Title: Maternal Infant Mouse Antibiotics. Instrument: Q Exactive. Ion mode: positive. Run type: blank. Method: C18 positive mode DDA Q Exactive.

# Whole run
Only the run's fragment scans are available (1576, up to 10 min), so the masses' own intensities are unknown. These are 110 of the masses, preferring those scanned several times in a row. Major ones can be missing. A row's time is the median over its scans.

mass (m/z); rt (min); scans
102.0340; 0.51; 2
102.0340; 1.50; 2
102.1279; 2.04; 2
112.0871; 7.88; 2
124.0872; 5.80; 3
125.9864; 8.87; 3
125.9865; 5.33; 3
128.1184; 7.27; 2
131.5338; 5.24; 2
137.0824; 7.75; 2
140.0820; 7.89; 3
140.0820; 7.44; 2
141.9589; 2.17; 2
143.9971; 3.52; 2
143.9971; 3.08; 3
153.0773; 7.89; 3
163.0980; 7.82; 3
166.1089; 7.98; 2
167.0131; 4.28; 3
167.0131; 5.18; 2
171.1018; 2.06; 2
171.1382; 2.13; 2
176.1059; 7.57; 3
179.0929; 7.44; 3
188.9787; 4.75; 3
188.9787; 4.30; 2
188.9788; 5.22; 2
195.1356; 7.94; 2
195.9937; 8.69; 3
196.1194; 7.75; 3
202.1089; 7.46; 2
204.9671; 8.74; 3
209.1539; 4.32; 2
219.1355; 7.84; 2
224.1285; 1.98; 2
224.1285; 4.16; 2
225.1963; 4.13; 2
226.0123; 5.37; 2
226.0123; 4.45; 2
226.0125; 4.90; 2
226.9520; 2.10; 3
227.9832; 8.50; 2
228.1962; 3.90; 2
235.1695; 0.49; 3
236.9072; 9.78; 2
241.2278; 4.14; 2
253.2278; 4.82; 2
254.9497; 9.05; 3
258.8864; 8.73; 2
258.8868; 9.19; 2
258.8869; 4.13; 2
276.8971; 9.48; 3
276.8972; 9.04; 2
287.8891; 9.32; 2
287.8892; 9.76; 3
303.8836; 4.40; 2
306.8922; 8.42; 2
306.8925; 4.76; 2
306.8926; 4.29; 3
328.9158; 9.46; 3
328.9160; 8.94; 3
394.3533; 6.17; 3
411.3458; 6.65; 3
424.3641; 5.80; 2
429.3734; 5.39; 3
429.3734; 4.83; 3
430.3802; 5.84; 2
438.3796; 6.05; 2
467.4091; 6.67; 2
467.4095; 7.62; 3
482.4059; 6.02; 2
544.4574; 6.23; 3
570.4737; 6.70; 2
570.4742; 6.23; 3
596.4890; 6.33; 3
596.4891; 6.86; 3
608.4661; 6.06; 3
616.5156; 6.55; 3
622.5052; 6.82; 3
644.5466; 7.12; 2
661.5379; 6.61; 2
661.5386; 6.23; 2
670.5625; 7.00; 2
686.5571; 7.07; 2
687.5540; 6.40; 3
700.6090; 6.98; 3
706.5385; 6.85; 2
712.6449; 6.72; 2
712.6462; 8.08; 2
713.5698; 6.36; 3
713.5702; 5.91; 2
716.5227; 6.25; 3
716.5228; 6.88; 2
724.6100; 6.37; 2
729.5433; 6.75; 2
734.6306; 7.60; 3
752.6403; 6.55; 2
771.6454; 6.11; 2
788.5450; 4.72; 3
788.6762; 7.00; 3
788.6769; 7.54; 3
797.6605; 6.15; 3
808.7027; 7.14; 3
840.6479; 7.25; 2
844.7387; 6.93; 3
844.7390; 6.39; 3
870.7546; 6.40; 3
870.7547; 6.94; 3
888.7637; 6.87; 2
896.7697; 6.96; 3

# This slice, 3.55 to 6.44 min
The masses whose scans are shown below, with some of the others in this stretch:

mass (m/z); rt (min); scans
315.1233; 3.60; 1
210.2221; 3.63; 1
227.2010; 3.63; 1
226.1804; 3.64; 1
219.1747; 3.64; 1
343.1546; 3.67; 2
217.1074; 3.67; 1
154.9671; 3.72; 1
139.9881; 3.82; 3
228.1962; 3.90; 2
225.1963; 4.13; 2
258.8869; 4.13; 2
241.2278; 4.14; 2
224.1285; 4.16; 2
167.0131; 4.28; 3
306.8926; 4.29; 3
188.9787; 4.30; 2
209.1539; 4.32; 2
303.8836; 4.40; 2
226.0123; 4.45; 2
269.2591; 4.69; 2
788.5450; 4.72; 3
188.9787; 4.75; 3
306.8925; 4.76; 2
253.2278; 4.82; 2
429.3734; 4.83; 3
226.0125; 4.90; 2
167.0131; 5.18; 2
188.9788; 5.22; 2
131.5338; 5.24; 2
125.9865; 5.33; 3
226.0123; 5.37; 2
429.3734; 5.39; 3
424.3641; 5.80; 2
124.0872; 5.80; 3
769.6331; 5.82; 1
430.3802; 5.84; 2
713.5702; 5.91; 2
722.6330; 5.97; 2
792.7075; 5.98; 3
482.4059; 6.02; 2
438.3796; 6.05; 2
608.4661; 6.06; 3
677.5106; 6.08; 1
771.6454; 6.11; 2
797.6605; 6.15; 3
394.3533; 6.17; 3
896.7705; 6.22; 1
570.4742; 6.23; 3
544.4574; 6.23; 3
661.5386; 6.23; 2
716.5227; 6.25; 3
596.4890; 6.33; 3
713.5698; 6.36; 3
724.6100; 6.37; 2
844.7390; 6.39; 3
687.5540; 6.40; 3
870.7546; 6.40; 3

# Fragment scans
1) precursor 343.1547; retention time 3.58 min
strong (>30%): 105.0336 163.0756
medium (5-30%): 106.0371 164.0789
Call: Tentatively Di(propylene glycol) dibenzoate, CC(COCC(C)OC(=O)c1ccccc1)OC(=O)c1ccccc1 (C20H22O5, [M+H]+). Estimated probability 0.61. Likely class: Benzene and substituted derivatives.
Peaks:
- 105.0336 C7H5O+
- 163.0756 C10H11O2+
Candidates for C20H22O5 [M+H]+, with the chance of each:
- Di(propylene glycol) dibenzoate, CC(COCC(C)OC(=O)c1ccccc1)OC(=O)c1ccccc1, p=0.61
- 2-(2-benzoyloxypropoxy)propyl benzoate, CC(COC(=O)c1ccccc1)OCC(C)OC(=O)c1ccccc1, p=0.11
- 3-(3-benzoyloxypropoxy)propyl benzoate, O=C(OCCCOCCCOC(=O)c1ccccc1)c1ccccc1, p=0.10
- 2-(1-benzoyloxypropan-2-yloxy)propyl benzoate, CC(COC(=O)c1ccccc1)OC(C)COC(=O)c1ccccc1, p=0.09
- none of these, p=0.09

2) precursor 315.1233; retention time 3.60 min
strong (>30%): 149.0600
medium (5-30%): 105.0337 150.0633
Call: Likely Diethylene glycol dibenzoate, O=C(OCCOCCOC(=O)c1ccccc1)c1ccccc1 (C18H18O5, [M+H]+). Estimated probability 0.84.
Peaks:
- 105.0337 C7H5O+ benzoyl
- 149.0600 C9H9O2+ (piece *CCOC(=O)c1ccccc1)
Candidates for C18H18O5 [M+H]+, with the chance of each:
- Diethylene glycol dibenzoate, O=C(OCCOCCOC(=O)c1ccccc1)c1ccccc1, p=0.84
- none of these, p=0.16

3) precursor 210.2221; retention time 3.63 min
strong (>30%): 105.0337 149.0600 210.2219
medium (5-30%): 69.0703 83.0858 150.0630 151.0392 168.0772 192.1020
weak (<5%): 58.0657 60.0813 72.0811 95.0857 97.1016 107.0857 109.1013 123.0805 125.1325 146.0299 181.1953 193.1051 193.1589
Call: Best ion formula, uncertain: C14H28N+. This ion alone may not settle the call. Some main peaks are unassigned, so the spectrum may be mixed.

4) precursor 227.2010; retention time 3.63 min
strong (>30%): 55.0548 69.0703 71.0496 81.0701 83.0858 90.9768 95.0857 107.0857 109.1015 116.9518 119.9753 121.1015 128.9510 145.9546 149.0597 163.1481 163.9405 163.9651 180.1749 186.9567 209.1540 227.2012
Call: Best ion formula, uncertain: C14H27O2+. This scan alone may not settle the call. Some main peaks are unassigned, so the spectrum may be mixed.

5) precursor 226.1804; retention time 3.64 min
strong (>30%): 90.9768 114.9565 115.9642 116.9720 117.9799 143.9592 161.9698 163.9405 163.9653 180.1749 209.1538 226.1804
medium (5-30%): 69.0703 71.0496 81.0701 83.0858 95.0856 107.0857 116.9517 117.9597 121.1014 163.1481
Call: Ion formula C13H24NO2+; adduct and structure open. This scan alone may not settle the call. Some main peaks are unassigned, so the spectrum may be mixed.

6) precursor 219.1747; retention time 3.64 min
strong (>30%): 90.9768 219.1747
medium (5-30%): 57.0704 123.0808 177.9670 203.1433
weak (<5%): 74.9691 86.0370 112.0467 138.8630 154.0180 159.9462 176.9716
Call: Best ion formula, uncertain: C15H23O+. This scan alone may not settle the call.

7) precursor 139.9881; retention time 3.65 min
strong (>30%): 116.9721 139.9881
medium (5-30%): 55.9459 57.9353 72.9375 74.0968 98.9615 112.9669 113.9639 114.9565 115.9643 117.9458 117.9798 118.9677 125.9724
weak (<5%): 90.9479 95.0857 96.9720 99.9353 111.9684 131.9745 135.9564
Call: Reads as inorganic or metal-containing ion. Estimated probability 0.80.

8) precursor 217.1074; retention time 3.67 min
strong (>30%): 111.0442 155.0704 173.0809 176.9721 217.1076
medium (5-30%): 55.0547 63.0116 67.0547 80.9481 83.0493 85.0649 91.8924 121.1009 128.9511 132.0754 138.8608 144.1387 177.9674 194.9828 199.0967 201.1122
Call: Best ion formula, uncertain: C10H17O5+. Estimated probability 0.72.
Peaks:
- 55.0547 C4H7+
- 67.0547 C5H7+
- 83.0493 C5H7O+
- 85.0649 C5H9O+
- 111.0442 C6H7O2+
- 121.1009 C9H13+ loss of CH4O5
- 155.0704 C8H11O3+ loss of C2H6O2
- 173.0809 C8H13O4+ loss of C2H4O
- 199.0967 C10H15O4+ loss of H2O
- 217.1076 C10H17O5+ (precursor)
Candidates, with the chance of each:
- Lactone G (AA-DEG), O=C1CCCCC(=O)OCCOCCO1 as [M+H]+, p=0.22
- bis(2-hydroxyethyl) hexanedioate, O=C(CCCCC(=O)OCCO)OCCO as [M+H-H2O]+, p=0.07
- none of these, p=0.71

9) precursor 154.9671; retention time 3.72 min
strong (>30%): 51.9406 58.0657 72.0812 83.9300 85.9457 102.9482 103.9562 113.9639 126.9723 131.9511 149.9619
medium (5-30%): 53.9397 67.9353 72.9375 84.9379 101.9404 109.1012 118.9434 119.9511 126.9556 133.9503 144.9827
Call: Reads as inorganic or metal-containing ion. Estimated probability 0.80.

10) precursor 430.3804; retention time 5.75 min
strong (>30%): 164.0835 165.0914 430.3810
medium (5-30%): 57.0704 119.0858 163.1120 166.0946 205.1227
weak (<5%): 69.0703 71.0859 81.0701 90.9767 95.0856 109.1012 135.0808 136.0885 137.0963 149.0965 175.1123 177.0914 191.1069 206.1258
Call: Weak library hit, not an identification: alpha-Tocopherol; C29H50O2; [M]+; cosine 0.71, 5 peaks. No formula scored well. Fragments with one fitting formula: 163.1120 C11H15O+, 119.0858 C9H11+, 57.0704 C4H9+.

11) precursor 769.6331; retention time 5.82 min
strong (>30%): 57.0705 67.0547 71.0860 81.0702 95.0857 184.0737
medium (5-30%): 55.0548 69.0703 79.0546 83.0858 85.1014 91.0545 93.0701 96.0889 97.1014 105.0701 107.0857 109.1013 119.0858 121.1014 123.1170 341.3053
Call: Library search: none. No formula scored well. Fragments with one fitting formula: 123.1170 C9H15+, 121.1014 C9H13+, 119.0858 C9H11+, 109.1013 C8H13+, 107.0857 C8H11+, 105.0701 C8H9+, 97.1014 C7H13+, 95.0857 C7H11+, 93.0701 C7H9+, 91.0545 C7H7+, 85.1014 C6H13+, 83.0858 C6H11+, 81.0702 C6H9+, 79.0546 C6H7+, 71.0860 C5H11+, 69.0703 C5H9+, 67.0547 C5H7+, 57.0705 C4H9+, 55.0548 C4H7+. Commonly read as 91.0545 (benzyl or tropylium), though other structures fit.

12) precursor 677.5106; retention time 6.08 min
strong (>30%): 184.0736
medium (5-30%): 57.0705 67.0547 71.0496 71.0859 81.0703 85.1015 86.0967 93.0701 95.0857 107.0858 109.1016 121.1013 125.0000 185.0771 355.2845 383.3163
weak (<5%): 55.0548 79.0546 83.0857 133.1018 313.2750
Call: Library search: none. No formula scored well. Fragments with one fitting formula: 121.1013 C9H13+, 109.1016 C8H13+, 107.0858 C8H11+, 95.0857 C7H11+, 93.0701 C7H9+, 86.0967 C5H12N+, 85.1015 C6H13+, 81.0703 C6H9+, 71.0859 C5H11+, 71.0496 C4H7O+, 67.0547 C5H7+, 57.0705 C4H9+.

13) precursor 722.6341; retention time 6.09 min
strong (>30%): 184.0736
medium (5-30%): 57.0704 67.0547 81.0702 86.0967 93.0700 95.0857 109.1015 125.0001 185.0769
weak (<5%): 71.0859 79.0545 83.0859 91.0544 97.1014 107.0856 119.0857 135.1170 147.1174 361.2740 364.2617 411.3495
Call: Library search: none. No formula scored well. Fragments with one fitting formula: 109.1015 C8H13+, 95.0857 C7H11+, 93.0700 C7H9+, 86.0967 C5H12N+, 81.0702 C6H9+, 67.0547 C5H7+, 57.0704 C4H9+.

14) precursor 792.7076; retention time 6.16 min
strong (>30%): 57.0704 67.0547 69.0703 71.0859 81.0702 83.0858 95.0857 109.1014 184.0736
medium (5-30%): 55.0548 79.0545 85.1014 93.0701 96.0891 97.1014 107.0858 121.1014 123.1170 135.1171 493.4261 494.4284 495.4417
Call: The ion is best explained as C49H94NO6+.
Peaks:
- 55.0548 C4H7+
- 57.0704 C4H9+
- 67.0547 C5H7+
- 69.0703 C5H9+
- 71.0859 C5H11+
- 79.0545 C6H7+
- 81.0702 C6H9+
- 83.0858 C6H11+
- 85.1014 C6H13+
- 93.0701 C7H9+
- 95.0857 C7H11+
- 97.1014 C7H13+
- 107.0858 C8H11+
- 109.1014 C8H13+
- 121.1014 C9H13+
- 123.1170 C9H15+
- 135.1171 C10H15+
- 493.4261 C31H57O4+
- 495.4417 C31H59O4+

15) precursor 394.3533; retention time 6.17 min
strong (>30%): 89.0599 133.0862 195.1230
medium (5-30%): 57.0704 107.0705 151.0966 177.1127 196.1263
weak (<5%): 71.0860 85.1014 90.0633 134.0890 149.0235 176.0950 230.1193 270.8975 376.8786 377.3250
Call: C21H48NO5+; most likely C21H44O5 as [M+NH4]+. No structure assigned. Estimated probability 0.98. Likely class: Organooxygen compounds.
Peaks:
- 57.0704 C4H9+
- 107.0705 C4H11O3+
- 151.0966 C6H15O4+
- 195.1230 C8H19O5+
Candidates for C21H44O5 [M+NH4]+, with the chance of each:
- 2-[2-[2-(2-tridecoxyethoxy)ethoxy]ethoxy]ethanol, CCCCCCCCCCCCCOCCOCCOCCOCCO, p=0.13
- 2-[2-[2-(2-tridecan-7-yloxyethoxy)ethoxy]ethoxy]ethanol, CCCCCCC(CCCCCC)OCCOCCOCCOCCO, p=0.06
- CCCCCCCCCCCC(C)OCCOCCOCCOCCO (in silico), p=0.04
- none of these, p=0.77

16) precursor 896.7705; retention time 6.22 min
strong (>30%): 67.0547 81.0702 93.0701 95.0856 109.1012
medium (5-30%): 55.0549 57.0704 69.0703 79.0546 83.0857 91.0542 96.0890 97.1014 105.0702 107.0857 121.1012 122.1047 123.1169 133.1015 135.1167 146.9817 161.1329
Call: Best ion formula, uncertain: C57H102NO6+.
Peaks:
- 55.0549 C4H7+
- 57.0704 C4H9+
- 67.0547 C5H7+
- 69.0703 C5H9+
- 79.0546 C6H7+
- 81.0702 C6H9+
- 83.0857 C6H11+
- 91.0542 C7H7+
- 93.0701 C7H9+
- 95.0856 C7H11+
- 97.1014 C7H13+
- 105.0702 C8H9+
- 107.0857 C8H11+
- 109.1012 C8H13+
- 121.1012 C9H13+
- 123.1169 C9H15+
- 133.1015 C10H13+
- 135.1167 C10H15+
- 161.1329 C12H17+

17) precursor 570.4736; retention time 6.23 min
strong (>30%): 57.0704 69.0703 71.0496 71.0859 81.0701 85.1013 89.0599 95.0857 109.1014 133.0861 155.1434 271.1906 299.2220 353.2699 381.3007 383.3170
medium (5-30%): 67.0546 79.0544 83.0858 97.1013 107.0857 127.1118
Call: triacylglycerol; TG 30:1; C33H60O6; [M+NH4]+. Only the total of carbons and double bonds is known.
Peaks:
- 57.0704 C4H9+
- 67.0546 C5H7+
- 69.0703 C5H9+
- 71.0496 C4H7O+
- 71.0859 C5H11+
- 79.0544 C6H7+
- 81.0701 C6H9+
- 83.0858 C6H11+
- 85.1013 C6H13+
- 95.0857 C7H11+
- 97.1013 C7H13+
- 107.0857 C8H11+
- 109.1014 C8H13+
- 127.1118 C8H15O+
- 155.1434 C10H19O+
- 271.1906 C15H27O4+
- 299.2220 C17H31O4+
- 353.2699 C21H37O4+
- 381.3007 C23H41O4+
- 383.3170 C23H43O4+

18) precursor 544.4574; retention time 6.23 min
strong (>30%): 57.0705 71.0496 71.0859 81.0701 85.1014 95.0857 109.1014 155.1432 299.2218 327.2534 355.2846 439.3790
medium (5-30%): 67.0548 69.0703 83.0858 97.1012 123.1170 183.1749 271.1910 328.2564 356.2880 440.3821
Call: C31H62NO6+; most likely C31H58O6 as [M+NH4]+. No structure assigned. Estimated probability 0.99. Likely class: Glycerolipids.
Peaks:
- 57.0705 C4H9+
- 67.0548 C5H7+
- 69.0703 C5H9+
- 71.0496 C4H7O+
- 71.0859 C5H11+
- 81.0701 C6H9+
- 83.0858 C6H11+
- 85.1014 C6H13+
- 95.0857 C7H11+
- 97.1012 C7H13+
- 109.1014 C8H13+
- 123.1170 C9H15+
- 155.1432 C10H19O+
- 183.1749 C12H23O+
- 271.1910 C15H27O4+
- 299.2218 C17H31O4+
- 327.2534 C19H35O4+
- 355.2846 C21H39O4+
- 439.3790 C27H51O4+

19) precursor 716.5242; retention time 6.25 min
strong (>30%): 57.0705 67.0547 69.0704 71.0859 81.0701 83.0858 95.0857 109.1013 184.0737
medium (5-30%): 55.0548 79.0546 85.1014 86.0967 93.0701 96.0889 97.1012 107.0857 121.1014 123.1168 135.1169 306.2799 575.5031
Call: Ion formula C39H75NO8P+; adduct and structure open. Estimated probability 0.99. Likely class: Glycerophospholipids.
Peaks:
- 55.0548 C4H7+
- 57.0705 C4H9+
- 67.0547 C5H7+
- 69.0704 C5H9+
- 71.0859 C5H11+
- 79.0546 C6H7+
- 81.0701 C6H9+
- 83.0858 C6H11+
- 85.1014 C6H13+
- 86.0967 C5H12N+
- 93.0701 C7H9+
- 95.0857 C7H11+
- 97.1012 C7H13+
- 107.0857 C8H11+
- 109.1013 C8H13+
- 121.1014 C9H13+
- 123.1168 C9H15+
- 135.1169 C10H15+
- 184.0737 C5H15NO4P+
- 306.2799 C20H36NO+
- 575.5031 C37H67O4+

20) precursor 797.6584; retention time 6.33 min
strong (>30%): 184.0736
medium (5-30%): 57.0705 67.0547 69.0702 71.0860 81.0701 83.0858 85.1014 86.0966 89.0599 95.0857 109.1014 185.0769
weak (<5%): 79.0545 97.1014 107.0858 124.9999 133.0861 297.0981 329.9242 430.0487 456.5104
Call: Level 4: C46H90N2O6P+.
Peaks:
- 57.0705 C4H9+
- 67.0547 C5H7+
- 69.0702 C5H9+
- 71.0860 C5H11+
- 81.0701 C6H9+
- 83.0858 C6H11+
- 85.1014 C6H13+
- 86.0966 C5H12N+
- 95.0857 C7H11+
- 109.1014 C8H13+
- 124.9999 C2H6O4P+
- 184.0736 C5H15NO4P+

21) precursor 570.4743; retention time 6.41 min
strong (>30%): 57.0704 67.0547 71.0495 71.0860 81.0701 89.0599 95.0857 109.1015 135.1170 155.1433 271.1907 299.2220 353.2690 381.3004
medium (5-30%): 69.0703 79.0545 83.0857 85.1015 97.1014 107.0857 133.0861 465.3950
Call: Lipid: TG 30:1 (C33H60O6, [M+NH4]+).
Peaks:
- 57.0704 C4H9+
- 67.0547 C5H7+
- 69.0703 C5H9+
- 71.0495 C4H7O+
- 71.0860 C5H11+
- 79.0545 C6H7+
- 81.0701 C6H9+
- 83.0857 C6H11+
- 85.1015 C6H13+
- 95.0857 C7H11+
- 97.1014 C7H13+
- 107.0857 C8H11+
- 109.1015 C8H13+
- 135.1170 C10H15+
- 155.1433 C10H19O+
- 271.1907 C15H27O4+
- 299.2220 C17H31O4+
- 353.2690 C21H37O4+
- 381.3004 C23H41O4+
- 465.3950 C29H53O4+

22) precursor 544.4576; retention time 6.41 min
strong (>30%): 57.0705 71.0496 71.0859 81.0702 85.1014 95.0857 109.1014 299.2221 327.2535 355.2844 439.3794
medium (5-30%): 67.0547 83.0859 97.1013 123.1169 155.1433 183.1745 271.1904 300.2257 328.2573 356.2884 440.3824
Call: C31H62NO6+; most likely C31H58O6 as [M+NH4]+. No structure assigned. Estimated probability 0.99.
Peaks:
- 57.0705 C4H9+
- 67.0547 C5H7+
- 71.0496 C4H7O+
- 71.0859 C5H11+
- 81.0702 C6H9+
- 83.0859 C6H11+
- 85.1014 C6H13+
- 95.0857 C7H11+
- 97.1013 C7H13+
- 109.1014 C8H13+
- 123.1169 C9H15+
- 155.1433 C10H19O+
- 183.1745 C12H23O+
- 271.1904 C15H27O4+
- 299.2221 C17H31O4+
- 327.2535 C19H35O4+
- 355.2844 C21H39O4+
- 439.3794 C27H51O4+

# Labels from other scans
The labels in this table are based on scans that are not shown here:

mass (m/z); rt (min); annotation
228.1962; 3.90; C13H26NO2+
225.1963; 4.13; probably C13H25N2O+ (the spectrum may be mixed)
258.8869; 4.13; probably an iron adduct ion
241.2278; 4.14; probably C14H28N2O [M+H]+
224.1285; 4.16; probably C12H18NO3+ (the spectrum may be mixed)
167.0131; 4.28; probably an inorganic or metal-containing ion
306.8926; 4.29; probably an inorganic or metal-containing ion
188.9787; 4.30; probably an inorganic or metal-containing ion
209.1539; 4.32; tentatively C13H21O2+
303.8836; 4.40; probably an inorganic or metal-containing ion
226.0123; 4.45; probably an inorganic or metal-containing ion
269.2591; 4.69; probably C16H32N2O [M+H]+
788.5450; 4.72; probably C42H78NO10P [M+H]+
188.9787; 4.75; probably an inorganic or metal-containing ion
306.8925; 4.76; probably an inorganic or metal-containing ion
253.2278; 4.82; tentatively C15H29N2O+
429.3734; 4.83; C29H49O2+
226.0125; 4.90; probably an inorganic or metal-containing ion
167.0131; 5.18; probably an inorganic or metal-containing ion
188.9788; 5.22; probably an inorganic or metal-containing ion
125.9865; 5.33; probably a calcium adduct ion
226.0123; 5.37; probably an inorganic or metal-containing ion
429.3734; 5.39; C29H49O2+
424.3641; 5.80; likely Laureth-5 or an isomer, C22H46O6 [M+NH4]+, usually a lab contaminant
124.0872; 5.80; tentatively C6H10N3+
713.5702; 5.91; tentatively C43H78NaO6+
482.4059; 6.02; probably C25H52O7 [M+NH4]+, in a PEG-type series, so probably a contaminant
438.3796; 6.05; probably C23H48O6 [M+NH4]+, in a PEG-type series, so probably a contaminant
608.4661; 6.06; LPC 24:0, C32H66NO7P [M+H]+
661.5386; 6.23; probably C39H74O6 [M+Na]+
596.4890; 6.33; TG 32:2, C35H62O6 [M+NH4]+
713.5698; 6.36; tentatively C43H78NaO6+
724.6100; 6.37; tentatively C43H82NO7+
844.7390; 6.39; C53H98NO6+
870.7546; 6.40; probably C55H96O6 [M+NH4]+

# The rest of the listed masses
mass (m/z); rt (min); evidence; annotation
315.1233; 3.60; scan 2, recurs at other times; likely Diethylene glycol dibenzoate, C18H18O5 [M+H]+, usually a lab contaminant (perhaps background, or a peak's tail)
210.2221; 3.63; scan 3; tentatively C14H28N+ (the spectrum may be mixed)
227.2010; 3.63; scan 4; tentatively C14H27O2+ (the spectrum may be mixed)
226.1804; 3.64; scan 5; probably C13H24NO2+ (the spectrum may be mixed)
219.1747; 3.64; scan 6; tentatively C15H23O+
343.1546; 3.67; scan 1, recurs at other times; tentatively Di(propylene glycol) dibenzoate, C20H22O5 [M+H]+, usually a lab contaminant (perhaps background, or a peak's tail)
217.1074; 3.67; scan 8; tentatively C10H17O5+
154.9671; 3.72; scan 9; probably an inorganic or metal-containing ion
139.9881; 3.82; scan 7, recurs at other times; probably an inorganic or metal-containing ion (perhaps background, or a peak's tail)
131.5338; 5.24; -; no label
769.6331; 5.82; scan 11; no label
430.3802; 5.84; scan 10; no label
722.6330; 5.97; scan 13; no label
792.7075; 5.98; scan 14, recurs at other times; C49H94NO6+ (perhaps background, or a peak's tail)
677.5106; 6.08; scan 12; no label
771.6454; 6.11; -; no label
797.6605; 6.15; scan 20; C46H90N2O6P+
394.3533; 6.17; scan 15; probably C21H44O5 [M+NH4]+, in a PEG-type series, so probably a contaminant
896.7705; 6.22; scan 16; tentatively C57H102NO6+
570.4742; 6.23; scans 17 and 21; TG 30:1, C33H60O6 [M+NH4]+
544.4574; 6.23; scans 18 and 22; probably C31H58O6 [M+NH4]+
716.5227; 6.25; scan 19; C39H75NO8P+
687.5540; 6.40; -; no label